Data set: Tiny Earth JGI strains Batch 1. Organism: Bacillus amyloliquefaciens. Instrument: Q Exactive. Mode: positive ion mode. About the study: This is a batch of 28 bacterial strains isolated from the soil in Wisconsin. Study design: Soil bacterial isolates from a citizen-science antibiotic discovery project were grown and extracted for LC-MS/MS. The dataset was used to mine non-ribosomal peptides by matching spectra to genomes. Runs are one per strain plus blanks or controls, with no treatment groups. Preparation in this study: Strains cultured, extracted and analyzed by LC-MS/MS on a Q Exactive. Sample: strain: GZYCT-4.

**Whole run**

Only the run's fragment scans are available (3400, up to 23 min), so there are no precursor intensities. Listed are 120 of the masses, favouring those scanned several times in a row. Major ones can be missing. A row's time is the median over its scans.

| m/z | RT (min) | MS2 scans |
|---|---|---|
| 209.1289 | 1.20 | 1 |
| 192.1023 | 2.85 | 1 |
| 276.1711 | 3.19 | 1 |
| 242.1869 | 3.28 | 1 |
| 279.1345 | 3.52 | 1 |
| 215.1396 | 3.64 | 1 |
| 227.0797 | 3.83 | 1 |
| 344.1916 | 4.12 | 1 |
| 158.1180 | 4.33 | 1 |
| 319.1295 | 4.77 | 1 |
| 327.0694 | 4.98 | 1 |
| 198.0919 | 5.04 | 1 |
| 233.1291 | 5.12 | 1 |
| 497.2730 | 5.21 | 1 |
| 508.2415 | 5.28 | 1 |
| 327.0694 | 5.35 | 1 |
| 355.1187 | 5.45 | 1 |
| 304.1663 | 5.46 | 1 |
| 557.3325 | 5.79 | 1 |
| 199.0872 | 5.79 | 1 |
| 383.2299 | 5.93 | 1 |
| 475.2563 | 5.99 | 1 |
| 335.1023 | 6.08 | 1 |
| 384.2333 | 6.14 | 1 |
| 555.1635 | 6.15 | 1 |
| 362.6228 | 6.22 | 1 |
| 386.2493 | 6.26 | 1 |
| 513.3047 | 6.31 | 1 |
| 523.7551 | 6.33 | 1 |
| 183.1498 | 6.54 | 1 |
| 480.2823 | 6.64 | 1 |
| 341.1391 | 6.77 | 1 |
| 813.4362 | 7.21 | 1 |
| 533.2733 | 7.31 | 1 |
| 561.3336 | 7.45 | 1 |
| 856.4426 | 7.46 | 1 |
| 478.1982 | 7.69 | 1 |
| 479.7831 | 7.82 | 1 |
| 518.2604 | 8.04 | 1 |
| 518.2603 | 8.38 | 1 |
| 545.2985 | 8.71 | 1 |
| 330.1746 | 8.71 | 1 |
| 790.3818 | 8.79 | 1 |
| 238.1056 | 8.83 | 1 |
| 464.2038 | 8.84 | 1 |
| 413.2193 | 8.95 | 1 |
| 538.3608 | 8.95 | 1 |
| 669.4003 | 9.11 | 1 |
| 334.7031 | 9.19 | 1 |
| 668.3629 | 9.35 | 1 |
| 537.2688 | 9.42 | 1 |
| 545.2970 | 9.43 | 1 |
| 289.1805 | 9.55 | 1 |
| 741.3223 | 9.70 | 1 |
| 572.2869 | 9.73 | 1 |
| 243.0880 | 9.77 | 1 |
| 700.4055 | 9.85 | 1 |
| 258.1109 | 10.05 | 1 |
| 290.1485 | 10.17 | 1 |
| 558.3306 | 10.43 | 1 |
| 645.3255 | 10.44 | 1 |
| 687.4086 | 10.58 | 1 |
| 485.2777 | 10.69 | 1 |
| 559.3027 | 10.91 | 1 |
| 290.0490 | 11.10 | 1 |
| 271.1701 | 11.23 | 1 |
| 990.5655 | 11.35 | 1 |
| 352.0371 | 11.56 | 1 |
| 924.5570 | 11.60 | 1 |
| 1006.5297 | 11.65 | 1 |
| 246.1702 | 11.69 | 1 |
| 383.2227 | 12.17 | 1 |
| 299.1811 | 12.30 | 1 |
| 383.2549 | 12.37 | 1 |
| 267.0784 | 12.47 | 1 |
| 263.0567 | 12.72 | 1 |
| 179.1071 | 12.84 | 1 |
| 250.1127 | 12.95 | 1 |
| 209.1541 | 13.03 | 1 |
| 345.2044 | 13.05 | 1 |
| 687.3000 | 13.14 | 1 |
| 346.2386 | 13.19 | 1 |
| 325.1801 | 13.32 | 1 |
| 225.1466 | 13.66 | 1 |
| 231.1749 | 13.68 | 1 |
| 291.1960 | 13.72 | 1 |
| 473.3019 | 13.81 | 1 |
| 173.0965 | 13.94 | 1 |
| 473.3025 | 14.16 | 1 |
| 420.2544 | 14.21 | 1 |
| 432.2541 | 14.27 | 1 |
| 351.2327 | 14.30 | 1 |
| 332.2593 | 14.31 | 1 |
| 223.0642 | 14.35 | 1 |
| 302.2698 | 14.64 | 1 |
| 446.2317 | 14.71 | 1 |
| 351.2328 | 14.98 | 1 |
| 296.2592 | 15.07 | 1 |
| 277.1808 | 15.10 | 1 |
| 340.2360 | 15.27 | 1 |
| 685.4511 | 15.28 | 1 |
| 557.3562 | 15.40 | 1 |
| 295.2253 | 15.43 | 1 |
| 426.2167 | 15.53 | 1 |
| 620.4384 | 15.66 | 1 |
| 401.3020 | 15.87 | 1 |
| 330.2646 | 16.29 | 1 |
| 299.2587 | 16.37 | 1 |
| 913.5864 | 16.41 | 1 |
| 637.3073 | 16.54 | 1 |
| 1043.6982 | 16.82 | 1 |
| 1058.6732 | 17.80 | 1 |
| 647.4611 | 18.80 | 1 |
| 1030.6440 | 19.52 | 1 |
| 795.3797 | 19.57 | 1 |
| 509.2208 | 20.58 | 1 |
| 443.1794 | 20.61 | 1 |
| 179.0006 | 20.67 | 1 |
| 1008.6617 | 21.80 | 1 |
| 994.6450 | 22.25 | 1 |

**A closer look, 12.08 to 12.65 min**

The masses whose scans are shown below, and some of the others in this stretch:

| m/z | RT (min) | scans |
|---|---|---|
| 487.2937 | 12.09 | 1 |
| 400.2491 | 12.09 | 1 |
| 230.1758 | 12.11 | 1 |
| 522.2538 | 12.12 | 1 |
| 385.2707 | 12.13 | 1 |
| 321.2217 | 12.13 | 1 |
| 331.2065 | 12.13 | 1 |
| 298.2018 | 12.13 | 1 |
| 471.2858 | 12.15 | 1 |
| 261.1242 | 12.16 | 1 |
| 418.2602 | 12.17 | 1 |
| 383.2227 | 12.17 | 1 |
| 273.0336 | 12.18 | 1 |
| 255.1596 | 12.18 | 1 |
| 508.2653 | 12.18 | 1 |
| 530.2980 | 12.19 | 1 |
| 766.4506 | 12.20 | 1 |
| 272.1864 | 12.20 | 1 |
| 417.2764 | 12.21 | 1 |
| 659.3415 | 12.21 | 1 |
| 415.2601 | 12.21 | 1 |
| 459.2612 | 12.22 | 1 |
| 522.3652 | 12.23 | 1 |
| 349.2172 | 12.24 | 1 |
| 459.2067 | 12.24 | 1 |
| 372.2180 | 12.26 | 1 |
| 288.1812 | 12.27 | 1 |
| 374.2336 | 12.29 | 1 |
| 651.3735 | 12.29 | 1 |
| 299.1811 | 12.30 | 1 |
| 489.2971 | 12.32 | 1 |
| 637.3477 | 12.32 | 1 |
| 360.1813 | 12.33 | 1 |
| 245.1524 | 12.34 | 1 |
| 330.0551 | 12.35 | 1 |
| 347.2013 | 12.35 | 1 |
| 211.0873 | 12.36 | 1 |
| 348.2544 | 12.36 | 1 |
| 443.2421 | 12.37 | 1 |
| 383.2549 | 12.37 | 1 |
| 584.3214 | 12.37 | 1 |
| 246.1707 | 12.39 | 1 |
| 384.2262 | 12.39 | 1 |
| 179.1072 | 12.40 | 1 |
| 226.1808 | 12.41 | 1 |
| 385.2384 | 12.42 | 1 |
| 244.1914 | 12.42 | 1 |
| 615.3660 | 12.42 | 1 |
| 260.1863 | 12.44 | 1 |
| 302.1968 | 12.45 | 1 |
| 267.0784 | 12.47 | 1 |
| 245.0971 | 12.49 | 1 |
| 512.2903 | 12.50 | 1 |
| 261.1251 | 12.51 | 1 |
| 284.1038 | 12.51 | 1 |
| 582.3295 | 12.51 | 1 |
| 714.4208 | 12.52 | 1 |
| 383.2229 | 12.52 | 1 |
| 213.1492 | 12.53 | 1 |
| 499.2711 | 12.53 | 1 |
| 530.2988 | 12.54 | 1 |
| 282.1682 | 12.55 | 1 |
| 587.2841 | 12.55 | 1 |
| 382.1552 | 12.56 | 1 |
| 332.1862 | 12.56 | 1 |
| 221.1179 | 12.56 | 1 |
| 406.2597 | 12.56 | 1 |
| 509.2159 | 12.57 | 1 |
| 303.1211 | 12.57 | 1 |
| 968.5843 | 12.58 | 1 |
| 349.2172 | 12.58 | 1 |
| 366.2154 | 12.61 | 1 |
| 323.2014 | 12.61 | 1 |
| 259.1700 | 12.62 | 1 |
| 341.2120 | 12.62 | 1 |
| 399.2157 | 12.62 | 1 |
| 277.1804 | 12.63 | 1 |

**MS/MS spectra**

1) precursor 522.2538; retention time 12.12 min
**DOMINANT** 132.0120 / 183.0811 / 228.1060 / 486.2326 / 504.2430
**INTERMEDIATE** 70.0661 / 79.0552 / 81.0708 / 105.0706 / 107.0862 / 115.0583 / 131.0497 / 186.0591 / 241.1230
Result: Ion formula C27H40NO7S+; adduct and structure open.
Peak formulas, by exact mass: 70.0661 C4H8N+ | 79.0552 C6H7+ | 81.0708 C6H9+ | 105.0706 C8H9+ | 107.0862 C8H11+ | 115.0583 C6H11S+ | 131.0497 C9H7O+ | 132.0120 C4H6NO2S+ | 183.0811 C13H11O+ | 186.0591 C8H12NO2S+ | 228.1060 C11H18NO2S+ | 241.1230 C16H17O2+ | 486.2326 C27H36NO5S+ | 504.2430 C27H38NO6S+

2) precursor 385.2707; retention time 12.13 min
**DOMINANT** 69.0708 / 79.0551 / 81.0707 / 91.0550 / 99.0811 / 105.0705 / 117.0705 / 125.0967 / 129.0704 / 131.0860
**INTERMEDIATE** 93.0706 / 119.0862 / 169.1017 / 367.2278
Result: Small ions: 169.1017 C13H13+, 131.0860 C10H11+, 129.0704 C10H9+, 125.0967 C8H13O+, 119.0862 C9H11+, 117.0705 C9H9+, 105.0705 C8H9+, 99.0811 C6H11O+, 93.0706 C7H9+, 91.0550 C7H7+, 81.0707 C6H9+.

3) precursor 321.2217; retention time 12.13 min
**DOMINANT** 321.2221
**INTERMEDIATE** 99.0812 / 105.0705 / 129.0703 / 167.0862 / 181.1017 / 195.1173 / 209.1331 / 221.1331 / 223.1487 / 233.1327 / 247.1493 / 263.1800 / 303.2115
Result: The ion is best explained as C23H29O+.
Peak formulas, by exact mass: 99.0812 C6H11O+ | 105.0705 C8H9+ | 129.0703 C10H9+ | 167.0862 C13H11+ | 181.1017 C14H13+ | 195.1173 C15H15+ | 209.1331 C16H17+ | 221.1331 C17H17+ | 223.1487 C17H19+ | 233.1327 C18H17+ | 247.1493 C19H19+ | 263.1800 C20H23+ | 303.2115 C23H27+ | 321.2221 precursor

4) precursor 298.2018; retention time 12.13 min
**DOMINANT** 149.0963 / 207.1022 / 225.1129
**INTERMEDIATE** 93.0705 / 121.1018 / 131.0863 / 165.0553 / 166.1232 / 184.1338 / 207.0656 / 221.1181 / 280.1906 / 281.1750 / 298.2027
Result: Ion formula C16H28NO4+; adduct and structure open.
Peak formulas, by exact mass: 93.0705 C7H9+ | 121.1018 C9H13+ | 131.0863 C10H11+ | 149.0963 C10H13O+ | 166.1232 C10H16NO+ | 184.1338 C10H18NO2+ | 221.1181 C13H17O3+ | 225.1129 C12H17O4+ | 281.1750 C16H25O4+ | 298.2027 precursor

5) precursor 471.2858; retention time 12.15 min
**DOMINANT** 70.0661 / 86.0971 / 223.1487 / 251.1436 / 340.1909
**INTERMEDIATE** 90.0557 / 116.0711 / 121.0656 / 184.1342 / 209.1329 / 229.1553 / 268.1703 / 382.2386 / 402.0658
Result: Small ions: 121.0656 C8H9O+, 116.0711 C5H10NO2+, 90.0557 C3H8NO2+, 86.0971 C5H12N+.

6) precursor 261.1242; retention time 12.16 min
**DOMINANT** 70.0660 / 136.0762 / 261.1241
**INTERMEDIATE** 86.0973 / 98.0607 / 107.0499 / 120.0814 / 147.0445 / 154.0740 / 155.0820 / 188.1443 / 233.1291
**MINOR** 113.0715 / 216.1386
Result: Neutral formula C14H16N2O3 ([M+H]+); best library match cyclo(tyrosyl-prolyl), SMILES O=C1C(Cc2ccc(O)cc2)N=C(O)C2CCCN12. No standard was run, so an isomer is possible. Class: Organic acids and derivatives > Carboxylic acids and derivatives.
Peak formulas, by exact mass: 70.0660 C4H8N+ pyrrolinium (proline/pyrrolidine immonium) | 98.0607 C5H8NO+ | 107.0499 C7H7O+ hydroxybenzyl | 113.0715 C5H9N2O+ | 136.0762 C8H10NO+ tyrosine immonium | 147.0445 C9H7O2+ | 155.0820 C7H11N2O2+ | 233.1291 C13H17N2O2+ | 261.1241 precursor

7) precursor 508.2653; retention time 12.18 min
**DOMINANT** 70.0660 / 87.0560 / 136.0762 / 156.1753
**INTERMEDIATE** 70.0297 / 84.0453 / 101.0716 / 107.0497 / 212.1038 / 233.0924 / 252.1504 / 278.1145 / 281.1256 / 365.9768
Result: Small ions: 156.1753 C10H22N+, 136.0762 C8H10NO+, 107.0497 C7H7O+, 101.0716 C4H9N2O+, 87.0560 C3H7N2O+.

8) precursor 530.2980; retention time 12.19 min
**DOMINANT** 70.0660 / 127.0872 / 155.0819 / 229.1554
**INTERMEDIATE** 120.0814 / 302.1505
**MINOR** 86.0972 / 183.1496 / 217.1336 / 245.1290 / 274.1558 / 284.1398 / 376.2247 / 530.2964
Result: Ion C27H40N5O6+, likely [M+H]+ of C27H39N5O6; structure open. Class: Polypeptides.
Ranked candidates for C27H39N5O6 [M+H]+: CCC(C)C(NC(=O)C1CCCN1C(=O)C(Cc1ccccc1)NC(=O)C1CCCN1C(=O)CN)C(=O)O: 0.49 | CC(C)CC(NC(=O)C1CCCN1C(=O)C(Cc1ccccc1)NC(=O)C1CCCN1C(=O)CN)C(=O)O: 0.21 | something else: 0.30
Peak formulas, by exact mass: 70.0660 C4H8N+ | 120.0814 C8H10N+ | 127.0872 C6H11N2O+ | 155.0819 C7H11N2O2+ | 229.1554 C11H21N2O3+ | 284.1398 C16H18N3O2+ | 302.1505 C16H20N3O3+ | 376.2247 C20H30N3O4+ | 530.2964 precursor

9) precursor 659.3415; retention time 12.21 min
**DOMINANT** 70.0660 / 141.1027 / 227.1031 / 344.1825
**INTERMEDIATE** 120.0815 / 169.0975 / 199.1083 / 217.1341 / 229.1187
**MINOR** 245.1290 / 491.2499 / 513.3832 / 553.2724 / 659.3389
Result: Ion C32H47N6O9+, likely [M+H]+ of C32H46N6O9; structure open. Class: Carboxylic acids and derivatives.
Ranked candidates for C32H46N6O9 [M+H]+: CC(N)C(=O)N1CCCC1C(=O)NC(Cc1ccccc1)C(=O)N1CCCC1C(=O)NC(CCC(=O)O)C(=O)NC(C(=O)O)C(C)C (in silico): 0.24 | something else: 0.76
Peak formulas, by exact mass: 70.0660 C4H8N+ | 120.0815 C8H10N+ | 141.1027 C7H13N2O+ | 169.0975 C8H13N2O2+ | 199.1083 C9H15N2O3+ | 217.1341 C13H17N2O+ | 227.1031 C10H15N2O4+ | 229.1187 C10H17N2O4+ | 344.1825 C15H26N3O6+ | 659.3389 precursor

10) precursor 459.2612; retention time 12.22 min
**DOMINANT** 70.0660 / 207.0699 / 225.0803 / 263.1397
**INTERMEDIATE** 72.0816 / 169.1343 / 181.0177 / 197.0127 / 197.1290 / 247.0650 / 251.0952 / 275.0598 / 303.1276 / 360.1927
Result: Ion C24H35N4O5+, likely [M+H]+ of C24H34N4O5; structure open.
Ranked candidates for C24H34N4O5 [M+H]+: CC(C)C(N)C(=O)N1CCCC1C(=O)N1CCCC1C(=O)NC(Cc1ccccc1)C(=O)O (in silico): 0.15 | something else: 0.85
Peak formulas, by exact mass: 70.0660 C4H8N+ | 72.0816 C4H10N+ | 169.1343 C9H17N2O+ | 197.1290 C10H17N2O2+ | 225.0803 C14H11NO2+• | 251.0952 C16H13NO2+• | 263.1397 C14H19N2O3+ | 360.1927 C19H26N3O4+

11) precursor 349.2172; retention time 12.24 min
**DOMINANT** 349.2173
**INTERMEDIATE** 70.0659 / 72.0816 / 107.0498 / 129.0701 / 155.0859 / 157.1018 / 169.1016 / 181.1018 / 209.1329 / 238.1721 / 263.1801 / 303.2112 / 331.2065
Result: Mass differences fit H2O to 331.2065, CH2O2 to 303.2112. Small ions: 169.1016 C13H13+, 157.1018 C12H13+, 155.0859 C12H11+, 129.0701 C10H9+, 107.0498 C7H7O+.

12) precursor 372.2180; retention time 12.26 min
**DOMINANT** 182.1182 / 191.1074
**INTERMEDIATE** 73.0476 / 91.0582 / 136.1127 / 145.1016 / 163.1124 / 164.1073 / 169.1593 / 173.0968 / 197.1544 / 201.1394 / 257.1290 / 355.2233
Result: Ion formula C22H30NO4+; adduct and structure open.
Peak formulas, by exact mass: 136.1127 C9H14N+ | 145.1016 C11H13+ | 163.1124 C11H15O+ | 164.1073 C10H14NO+ | 169.1593 C11H21O+ | 173.0968 C12H13O+ | 182.1182 C10H16NO2+ | 191.1074 C12H15O2+ | 197.1544 C12H21O2+

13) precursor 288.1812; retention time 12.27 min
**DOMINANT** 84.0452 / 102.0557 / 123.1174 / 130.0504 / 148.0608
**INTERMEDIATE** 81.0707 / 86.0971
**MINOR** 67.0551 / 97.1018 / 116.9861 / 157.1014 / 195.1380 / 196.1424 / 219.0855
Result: Ion C14H26NO5+, likely [M+H]+ of C14H25NO5; structure open. Class: Carboxylic acids and derivatives.
Ranked candidates for C14H25NO5 [M+H]+: CC(C)CCCCCC(=O)NC(CCC(=O)O)C(=O)O (in silico): 0.12 | Glu-C9:0, CCCCCCCCC(=O)NC(CCC(=O)O)C(=O)O (in silico): 0.03 | something else: 0.85
Peak formulas, by exact mass: 81.0707 C6H9+ | 84.0452 C4H6NO+ | 86.0971 C5H12N+ | 102.0557 C4H8NO2+ | 123.1174 C9H15+ | 130.0504 C5H8NO3+ | 148.0608 C5H10NO4+

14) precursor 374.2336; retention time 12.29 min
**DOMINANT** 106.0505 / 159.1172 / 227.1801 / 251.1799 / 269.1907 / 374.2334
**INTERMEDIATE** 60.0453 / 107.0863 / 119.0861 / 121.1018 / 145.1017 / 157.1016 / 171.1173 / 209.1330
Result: Ion formula C22H32NO4+; adduct and structure open.
Peak formulas, by exact mass: 60.0453 C2H6NO+ | 106.0505 C3H8NO3+ | 107.0863 C8H11+ | 119.0861 C9H11+ | 121.1018 C9H13+ | 145.1017 C11H13+ | 157.1016 C12H13+ | 159.1172 C12H15+ | 171.1173 C13H15+ | 209.1330 C16H17+ | 227.1801 C17H23+ | 251.1799 C19H23+ | 269.1907 C19H25O+ | 374.2334 precursor

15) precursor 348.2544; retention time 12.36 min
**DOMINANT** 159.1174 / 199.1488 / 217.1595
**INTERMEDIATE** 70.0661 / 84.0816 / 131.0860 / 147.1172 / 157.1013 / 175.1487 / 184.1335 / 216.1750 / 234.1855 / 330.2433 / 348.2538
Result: Ion formula C21H34NO3+; adduct and structure open.
Peak formulas, by exact mass: 70.0661 C4H8N+ | 84.0816 C5H10N+ | 131.0860 C10H11+ | 147.1172 C11H15+ | 157.1013 C12H13+ | 159.1174 C12H15+ | 175.1487 C13H19+ | 184.1335 C10H18NO2+ | 199.1488 C15H19+ | 216.1750 C15H22N+ | 217.1595 C15H21O+ | 234.1855 C15H24NO+ | 330.2433 C21H32NO2+ | 348.2538 precursor

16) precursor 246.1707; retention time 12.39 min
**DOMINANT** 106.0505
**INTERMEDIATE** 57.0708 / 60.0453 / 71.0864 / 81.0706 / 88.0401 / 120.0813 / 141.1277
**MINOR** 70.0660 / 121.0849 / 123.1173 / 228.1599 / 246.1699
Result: Ion formula C12H24NO4+; adduct and structure open. Class: Carboxylic acids and derivatives.
Peak formulas, by exact mass: 57.0708 C4H9+ | 60.0453 C2H6NO+ | 70.0660 C4H8N+ | 71.0864 C5H11+ | 81.0706 C6H9+ | 88.0401 C3H6NO2+ | 106.0505 C3H8NO3+ | 120.0813 C8H10N+ | 123.1173 C9H15+ | 141.1277 C9H17O+ | 246.1699 precursor

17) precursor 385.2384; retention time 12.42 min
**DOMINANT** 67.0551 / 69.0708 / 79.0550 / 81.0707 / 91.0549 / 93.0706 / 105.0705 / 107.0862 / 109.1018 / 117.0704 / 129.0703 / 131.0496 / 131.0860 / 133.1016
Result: Ion formula C24H33O4+; adduct and structure open.
Ranked candidates for C24H34O5 [M+H-H2O]+: macrolactin F, CC1CCCC=CCCC(=O)CC(O)CC=CC=CC(O)CC=CC=CC(=O)O1: 0.09 | CCC1CCCC(O)C(C)C(=O)C=CC=CCC(O)CC=CC=CC=CC(=O)O1: 0.05 | something else: 0.86
Peak formulas, by exact mass: 67.0551 C5H7+ | 69.0708 C5H9+ | 79.0550 C6H7+ | 81.0707 C6H9+ | 91.0549 C7H7+ | 93.0706 C7H9+ | 105.0705 C8H9+ | 107.0862 C8H11+ | 109.1018 C8H13+ | 117.0704 C9H9+ | 129.0703 C10H9+ | 131.0496 C9H7O+ | 131.0860 C10H11+ | 133.1016 C10H13+

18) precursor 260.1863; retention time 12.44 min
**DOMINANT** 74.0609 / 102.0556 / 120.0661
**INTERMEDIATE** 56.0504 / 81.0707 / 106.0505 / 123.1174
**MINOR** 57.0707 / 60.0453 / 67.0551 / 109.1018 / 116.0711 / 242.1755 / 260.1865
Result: Ion formula C13H26NO4+; adduct and structure open. Class: Carboxylic acids and derivatives.
Peak formulas, by exact mass: 56.0504 C3H6N+ | 67.0551 C5H7+ | 74.0609 C3H8NO+ | 81.0707 C6H9+ | 102.0556 C4H8NO2+ | 106.0505 C3H8NO3+ | 120.0661 C4H10NO3+ | 123.1174 C9H15+ | 242.1755 C13H24NO3+ | 260.1865 precursor

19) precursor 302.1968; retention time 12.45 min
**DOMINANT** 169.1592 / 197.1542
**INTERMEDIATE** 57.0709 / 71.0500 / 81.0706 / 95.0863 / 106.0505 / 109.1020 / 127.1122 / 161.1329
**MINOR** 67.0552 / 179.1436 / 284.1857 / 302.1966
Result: Ion C15H28NO5+, likely [M+H]+ of C15H27NO5; structure open. Class: Carboxylic acids and derivatives.
Ranked candidates for C15H27NO5 [M+H]+: CCCCCCCC(=O)CCCC(=O)NC(CO)C(=O)O (in silico): 0.22 | something else: 0.78
Peak formulas, by exact mass: 57.0709 C4H9+ | 71.0500 C4H7O+ | 81.0706 C6H9+ | 95.0863 C7H11+ | 106.0505 C3H8NO3+ | 109.1020 C8H13+ | 127.1122 C8H15O+ | 161.1329 C12H17+ | 169.1592 C11H21O+ | 179.1436 C12H19O+ | 197.1542 C12H21O2+ | 302.1966 precursor

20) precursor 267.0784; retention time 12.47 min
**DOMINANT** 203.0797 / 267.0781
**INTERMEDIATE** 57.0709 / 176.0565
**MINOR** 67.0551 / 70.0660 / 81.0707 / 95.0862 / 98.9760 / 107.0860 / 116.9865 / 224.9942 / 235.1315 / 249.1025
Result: Small ions: 107.0860 C8H11+, 95.0862 C7H11+.

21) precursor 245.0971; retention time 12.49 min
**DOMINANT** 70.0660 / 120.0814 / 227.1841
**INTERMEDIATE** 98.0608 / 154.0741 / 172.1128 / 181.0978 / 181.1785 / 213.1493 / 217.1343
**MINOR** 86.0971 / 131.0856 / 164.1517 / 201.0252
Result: Small ions: 172.1128 C12H14N+, 120.0814 C8H10N+, 98.0608 C5H8NO+.

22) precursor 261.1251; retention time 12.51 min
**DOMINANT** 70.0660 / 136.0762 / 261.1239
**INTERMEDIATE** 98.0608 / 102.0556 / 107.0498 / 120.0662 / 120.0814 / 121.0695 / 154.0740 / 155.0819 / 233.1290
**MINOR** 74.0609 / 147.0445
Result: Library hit: cyclo(tyrosyl-prolyl); C14H16N2O3; [M+H]+; N1=C(O)C2CCCN2C(=O)C1Cc1ccc(O)cc1. Class: Organic acids and derivatives > Carboxylic acids and derivatives.
Peak formulas, by exact mass: 70.0660 C4H8N+ pyrrolinium (proline/pyrrolidine immonium) | 98.0608 C5H8NO+ | 107.0498 C7H7O+ hydroxybenzyl | 136.0762 C8H10NO+ tyrosine immonium | 147.0445 C9H7O2+ | 155.0819 C7H11N2O2+ | 233.1290 C13H17N2O2+ | 261.1239 precursor

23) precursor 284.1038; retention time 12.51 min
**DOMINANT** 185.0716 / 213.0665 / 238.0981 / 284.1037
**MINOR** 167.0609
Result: Ion C15H14N3O3+, likely [M+H]+ of C15H13N3O3; structure open.
Ranked candidates for C15H13N3O3 [M+H]+: 2-(9H-pyrido[3,4-b]indole-3-carbonylamino)propanoic acid, CC(NC(=O)c1cc2c(cn1)[nH]c1ccccc12)C(=O)O: 0.29 | CC(NC(=O)c1nccc2c1[nH]c1ccccc12)C(=O)O (in silico): 0.15 | something else: 0.56
Peak formulas, by exact mass: 185.0716 C11H9N2O+ | 213.0665 C12H9N2O2+ | 238.0981 C14H12N3O+ | 284.1037 precursor

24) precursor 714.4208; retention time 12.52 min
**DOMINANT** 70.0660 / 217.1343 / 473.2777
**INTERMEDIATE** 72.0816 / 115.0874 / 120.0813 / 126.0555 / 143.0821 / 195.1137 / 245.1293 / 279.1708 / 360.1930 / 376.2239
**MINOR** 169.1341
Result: Ion C36H56N7O8+, likely [M+H]+ of C36H55N7O8; structure open. Class: Polypeptides.
Peak formulas, by exact mass: 70.0660 C4H8N+ | 72.0816 C4H10N+ | 115.0874 C5H11N2O+ | 120.0813 C8H10N+ | 126.0555 C6H8NO2+ | 143.0821 C6H11N2O2+ | 169.1341 C9H17N2O+ | 195.1137 C10H15N2O2+ | 217.1343 C13H17N2O+ | 245.1293 C14H17N2O2+ | 279.1708 C15H23N2O3+ | 360.1930 C19H26N3O4+ | 376.2239 C20H30N3O4+ | 473.2777 C25H37N4O5+

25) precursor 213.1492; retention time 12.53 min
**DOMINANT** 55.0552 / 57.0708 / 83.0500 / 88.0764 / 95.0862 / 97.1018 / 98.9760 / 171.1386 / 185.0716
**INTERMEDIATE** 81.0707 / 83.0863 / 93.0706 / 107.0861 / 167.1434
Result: Ion formula C12H21O3+; adduct and structure open.
Peak formulas, by exact mass: 55.0552 C4H7+ | 57.0708 C4H9+ | 81.0707 C6H9+ | 83.0500 C5H7O+ | 83.0863 C6H11+ | 93.0706 C7H9+ | 95.0862 C7H11+ | 97.1018 C7H13+ | 107.0861 C8H11+ | 167.1434 C11H19O+ | 171.1386 C10H19O2+

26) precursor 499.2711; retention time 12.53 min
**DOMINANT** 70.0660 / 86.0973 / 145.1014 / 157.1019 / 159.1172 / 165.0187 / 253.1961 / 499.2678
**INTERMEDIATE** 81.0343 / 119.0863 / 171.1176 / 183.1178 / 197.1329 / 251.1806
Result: Small ions: 171.1176 C13H15+, 159.1172 C12H15+, 157.1019 C12H13+, 145.1014 C11H13+, 119.0863 C9H11+, 81.0343 C5H5O+.

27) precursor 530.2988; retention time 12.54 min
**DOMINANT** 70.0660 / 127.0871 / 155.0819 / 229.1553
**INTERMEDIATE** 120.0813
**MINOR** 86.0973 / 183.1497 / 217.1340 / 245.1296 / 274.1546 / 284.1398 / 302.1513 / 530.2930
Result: Ion formula C27H40N5O6+; adduct and structure open. Class: Polypeptides.
Peak formulas, by exact mass: 70.0660 C4H8N+ | 120.0813 C8H10N+ | 127.0871 C6H11N2O+ | 155.0819 C7H11N2O2+ | 183.1497 C10H19N2O+ | 217.1340 C13H17N2O+ | 229.1553 C11H21N2O3+ | 284.1398 C16H18N3O2+

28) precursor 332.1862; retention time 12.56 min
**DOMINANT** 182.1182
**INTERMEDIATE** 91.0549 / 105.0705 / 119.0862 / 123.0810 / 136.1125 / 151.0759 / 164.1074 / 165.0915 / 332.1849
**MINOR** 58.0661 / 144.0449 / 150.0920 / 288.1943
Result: Ion formula C19H26NO4+; adduct and structure open.
Peak formulas, by exact mass: 58.0661 C3H8N+ | 91.0549 C7H7+ | 105.0705 C8H9+ | 119.0862 C9H11+ | 123.0810 C8H11O+ | 136.1125 C9H14N+ | 144.0449 C9H6NO+ | 150.0920 C9H12NO+ | 151.0759 C9H11O2+ | 164.1074 C10H14NO+ | 165.0915 C10H13O2+ | 182.1182 C10H16NO2+ | 332.1849 precursor

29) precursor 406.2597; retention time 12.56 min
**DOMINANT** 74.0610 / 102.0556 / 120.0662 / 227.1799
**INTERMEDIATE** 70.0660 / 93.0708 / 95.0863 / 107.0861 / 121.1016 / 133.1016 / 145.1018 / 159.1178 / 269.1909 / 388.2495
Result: Ion formula C23H36NO5+; adduct and structure open.
Peak formulas, by exact mass: 70.0660 C4H8N+ | 74.0610 C3H8NO+ | 93.0708 C7H9+ | 95.0863 C7H11+ | 102.0556 C4H8NO2+ | 107.0861 C8H11+ | 120.0662 C4H10NO3+ | 121.1016 C9H13+ | 133.1016 C10H13+ | 145.1018 C11H13+ | 159.1178 C12H15+ | 227.1799 C17H23+ | 269.1909 C19H25O+ | 388.2495 C23H34NO4+

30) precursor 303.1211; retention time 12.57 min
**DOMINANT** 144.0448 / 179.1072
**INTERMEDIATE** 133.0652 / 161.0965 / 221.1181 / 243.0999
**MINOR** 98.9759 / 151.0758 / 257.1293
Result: Ion C15H20NaO5+, likely [M+Na]+ of C15H20O5; structure open.
Ranked candidates for C15H20O5 [M+Na]+: CCOc1ccc(C(OC(C)=O)C(C)OC(C)=O)cc1 (in silico): 0.11 | (5-acetyloxy-2-methoxy-3,4,6-trimethylphenyl)methyl acetate, COc1c(C)c(C)c(OC(C)=O)c(C)c1COC(C)=O: 0.08 | 2-(2-acetyloxy-4-ethyl-5-methoxyphenyl)ethyl acetate, CCc1cc(OC(C)=O)c(CCOC(C)=O)cc1OC: 0.04 | (4-acetyl-2,6-diethoxyphenyl)methyl acetate, CCOc1cc(C(C)=O)cc(OCC)c1COC(C)=O: 0.03 | something else: 0.74
Peak formulas, by exact mass: 133.0652 C9H9O+ | 161.0965 C11H13O+ | 179.1072 C11H15O2+ | 221.1181 C13H17O3+ | 243.0999 C13H16NaO3+

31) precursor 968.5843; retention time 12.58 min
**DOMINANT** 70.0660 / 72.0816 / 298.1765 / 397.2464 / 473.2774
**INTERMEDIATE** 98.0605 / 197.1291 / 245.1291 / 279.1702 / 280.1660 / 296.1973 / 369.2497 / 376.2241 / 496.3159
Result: Ion C49H78N9O11+, likely [M+H]+ of C49H77N9O11; structure open. Class: Polypeptides.
Ranked candidates for C49H77N9O11 [M+H]+: CC(C)CC(NC(=O)C(Cc1ccccc1)NC(=O)C1CCCN1C(=O)C1CCCN1C(=O)C(NC(=O)C(NC(=O)C(NC(=O)C1CCCN1C(=O)C(N)C(C)O)C(C)C)C(C)C)C(C)C)C(=O)O: 0.28 | something else: 0.72
Peak formulas, by exact mass: 70.0660 C4H8N+ | 72.0816 C4H10N+ | 98.0605 C5H8NO+ | 197.1291 C10H17N2O2+ | 245.1291 C14H17N2O2+ | 280.1660 C14H22N3O3+ | 296.1973 C15H26N3O3+ | 298.1765 C14H24N3O4+ | 369.2497 C17H37O8+ | 376.2241 C20H30N3O4+

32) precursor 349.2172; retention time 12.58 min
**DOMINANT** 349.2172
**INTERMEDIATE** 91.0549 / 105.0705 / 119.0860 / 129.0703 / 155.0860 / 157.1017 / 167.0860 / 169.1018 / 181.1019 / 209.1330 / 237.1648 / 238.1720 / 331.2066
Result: Ion formula C24H29O2+; adduct and structure open.
Peak formulas, by exact mass: 91.0549 C7H7+ | 105.0705 C8H9+ | 119.0860 C9H11+ | 129.0703 C10H9+ | 155.0860 C12H11+ | 157.1017 C12H13+ | 167.0860 C13H11+ | 169.1018 C13H13+ | 181.1019 C14H13+ | 209.1330 C16H17+ | 237.1648 C18H21+ | 238.1720 C18H22+• | 331.2066 C24H27O+ | 349.2172 precursor

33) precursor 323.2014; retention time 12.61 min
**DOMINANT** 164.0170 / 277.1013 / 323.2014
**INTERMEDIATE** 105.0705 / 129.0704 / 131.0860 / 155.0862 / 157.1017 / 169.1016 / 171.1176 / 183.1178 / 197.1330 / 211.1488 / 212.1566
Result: Ion formula C22H27O2+; adduct and structure open.
Peak formulas, by exact mass: 105.0705 C8H9+ | 129.0704 C10H9+ | 131.0860 C10H11+ | 155.0862 C12H11+ | 157.1017 C12H13+ | 169.1016 C13H13+ | 171.1176 C13H15+ | 183.1178 C14H15+ | 197.1330 C15H17+ | 211.1488 C16H19+ | 212.1566 C16H20+• | 323.2014 precursor

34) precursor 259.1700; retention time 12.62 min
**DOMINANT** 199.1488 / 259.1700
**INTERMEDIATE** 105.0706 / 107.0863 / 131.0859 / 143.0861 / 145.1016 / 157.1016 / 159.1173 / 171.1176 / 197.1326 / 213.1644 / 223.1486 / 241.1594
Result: Ion formula C17H23O2+; adduct and structure open.
Peak formulas, by exact mass: 105.0706 C8H9+ | 107.0863 C8H11+ | 131.0859 C10H11+ | 143.0861 C11H11+ | 145.1016 C11H13+ | 157.1016 C12H13+ | 159.1173 C12H15+ | 171.1176 C13H15+ | 197.1326 C15H17+ | 199.1488 C15H19+ | 213.1644 C16H21+ | 223.1486 C17H19+ | 241.1594 C17H21O+ | 259.1700 precursor

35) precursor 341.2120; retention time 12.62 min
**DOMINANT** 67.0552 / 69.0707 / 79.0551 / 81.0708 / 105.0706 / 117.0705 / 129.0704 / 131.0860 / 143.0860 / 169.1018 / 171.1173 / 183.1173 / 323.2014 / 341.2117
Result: Mass differences fit H2O to 323.2014. Small ions: 171.1173 C13H15+, 169.1018 C13H13+, 143.0860 C11H11+, 131.0860 C10H11+, 129.0704 C10H9+, 117.0705 C9H9+, 105.0706 C8H9+.

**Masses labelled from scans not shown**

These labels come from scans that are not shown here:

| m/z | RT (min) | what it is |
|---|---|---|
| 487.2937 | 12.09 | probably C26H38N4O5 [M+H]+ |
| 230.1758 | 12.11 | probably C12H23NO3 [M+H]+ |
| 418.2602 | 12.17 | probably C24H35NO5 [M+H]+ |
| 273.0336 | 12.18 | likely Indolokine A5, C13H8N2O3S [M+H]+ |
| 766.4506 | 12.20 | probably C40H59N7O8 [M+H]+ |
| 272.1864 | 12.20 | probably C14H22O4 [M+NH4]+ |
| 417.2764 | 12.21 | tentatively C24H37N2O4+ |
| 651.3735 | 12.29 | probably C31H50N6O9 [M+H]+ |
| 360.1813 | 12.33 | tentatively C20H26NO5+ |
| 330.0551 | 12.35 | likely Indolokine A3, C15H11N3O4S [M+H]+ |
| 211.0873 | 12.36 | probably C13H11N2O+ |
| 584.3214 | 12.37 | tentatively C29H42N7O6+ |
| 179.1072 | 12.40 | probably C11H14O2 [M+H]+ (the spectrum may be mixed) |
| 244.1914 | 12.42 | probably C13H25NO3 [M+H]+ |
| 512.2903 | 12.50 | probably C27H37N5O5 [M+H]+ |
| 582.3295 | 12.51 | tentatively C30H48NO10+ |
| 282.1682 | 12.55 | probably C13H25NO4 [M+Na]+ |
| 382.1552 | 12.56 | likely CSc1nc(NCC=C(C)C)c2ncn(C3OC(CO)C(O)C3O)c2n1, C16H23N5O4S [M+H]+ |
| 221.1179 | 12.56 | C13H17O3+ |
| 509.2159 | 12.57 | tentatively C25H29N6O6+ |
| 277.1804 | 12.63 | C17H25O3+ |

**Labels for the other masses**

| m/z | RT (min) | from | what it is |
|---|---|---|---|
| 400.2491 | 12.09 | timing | probably [M+H-H2O]+ of the molecule that gives 418.2602 (C24H35NO5) |
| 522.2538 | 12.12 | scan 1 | C27H40NO7S+ |
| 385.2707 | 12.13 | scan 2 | unknown |
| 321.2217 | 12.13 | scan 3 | C23H29O+ |
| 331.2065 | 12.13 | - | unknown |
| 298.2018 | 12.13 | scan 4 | C16H28NO4+ |
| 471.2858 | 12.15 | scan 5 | unknown |
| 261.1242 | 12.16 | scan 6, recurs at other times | putatively cyclo(tyrosyl-prolyl), C14H16N2O3 [M+H]+ (perhaps background, or a peak's tail) |
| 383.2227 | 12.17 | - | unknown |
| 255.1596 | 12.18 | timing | probably [M+H]+ of the molecule that gives 272.1864 (C14H22O4) |
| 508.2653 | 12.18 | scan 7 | unknown |
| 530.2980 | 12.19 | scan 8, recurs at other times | probably C27H39N5O6 [M+H]+ (perhaps background, or a peak's tail) |
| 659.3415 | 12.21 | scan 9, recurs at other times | probably C32H46N6O9 [M+H]+ (perhaps background, or a peak's tail) |
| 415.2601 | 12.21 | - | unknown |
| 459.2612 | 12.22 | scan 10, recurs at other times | probably C24H34N4O5 [M+H]+ (perhaps background, or a peak's tail) |
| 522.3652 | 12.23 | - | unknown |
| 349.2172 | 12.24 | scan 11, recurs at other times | unknown (perhaps background, or a peak's tail) |
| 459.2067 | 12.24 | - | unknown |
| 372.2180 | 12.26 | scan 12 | C22H30NO4+ |
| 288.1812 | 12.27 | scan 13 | probably C14H25NO5 [M+H]+ |
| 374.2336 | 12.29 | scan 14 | C22H32NO4+ |
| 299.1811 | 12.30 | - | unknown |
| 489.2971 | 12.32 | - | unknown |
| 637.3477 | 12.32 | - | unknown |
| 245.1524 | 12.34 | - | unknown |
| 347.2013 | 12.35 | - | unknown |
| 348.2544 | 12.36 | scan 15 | C21H34NO3+ |
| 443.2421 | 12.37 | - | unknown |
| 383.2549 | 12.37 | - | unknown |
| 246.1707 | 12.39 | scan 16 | C12H24NO4+ |
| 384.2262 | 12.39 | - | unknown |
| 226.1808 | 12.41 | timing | probably [M+H-H2O]+ of the molecule that gives 244.1914 (C13H25NO3) |
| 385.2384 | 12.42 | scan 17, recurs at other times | C24H33O4+ (perhaps background, or a peak's tail) |
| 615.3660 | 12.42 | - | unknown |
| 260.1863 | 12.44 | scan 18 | C13H26NO4+ |
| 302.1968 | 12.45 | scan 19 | probably C15H27NO5 [M+H]+ |
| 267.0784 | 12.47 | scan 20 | unknown |
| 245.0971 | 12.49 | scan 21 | unknown |
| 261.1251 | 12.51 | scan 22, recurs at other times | putatively cyclo(tyrosyl-prolyl), C14H16N2O3 [M+H]+ (perhaps background, or a peak's tail) |
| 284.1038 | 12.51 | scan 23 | probably C15H13N3O3 [M+H]+ |
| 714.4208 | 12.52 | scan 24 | probably C36H55N7O8 [M+H]+ |
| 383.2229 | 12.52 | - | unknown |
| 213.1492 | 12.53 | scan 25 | C12H21O3+ |
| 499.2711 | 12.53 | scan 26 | unknown |
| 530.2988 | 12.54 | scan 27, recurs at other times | C27H40N5O6+ (perhaps background, or a peak's tail) |
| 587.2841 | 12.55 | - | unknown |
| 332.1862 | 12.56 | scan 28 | C19H26NO4+ |
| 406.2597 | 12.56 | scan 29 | C23H36NO5+ |
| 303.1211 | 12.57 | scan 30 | probably C15H20O5 [M+Na]+ |
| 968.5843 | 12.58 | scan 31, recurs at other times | probably C49H77N9O11 [M+H]+ (perhaps background, or a peak's tail) |
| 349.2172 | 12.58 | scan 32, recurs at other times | C24H29O2+ (perhaps background, or a peak's tail) |
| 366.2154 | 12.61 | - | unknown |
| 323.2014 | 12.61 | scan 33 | C22H27O2+ |
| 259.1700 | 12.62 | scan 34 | C17H23O2+ |
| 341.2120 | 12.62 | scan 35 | unknown |
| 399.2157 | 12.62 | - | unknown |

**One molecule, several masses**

- At 12.17 min, 2 masses probably come from one molecule, C24H35NO5: 418.2602 [M+H]+ and 400.2491 [M+H-H2O]+.
- At 12.20 min, 2 masses probably come from one molecule, C14H22O4: 272.1864 [M+NH4]+ and 255.1596 [M+H]+.
- At 12.42 min, 2 masses probably come from one molecule, C13H25NO3: 244.1914 [M+H]+ and 226.1808 [M+H-H2O]+.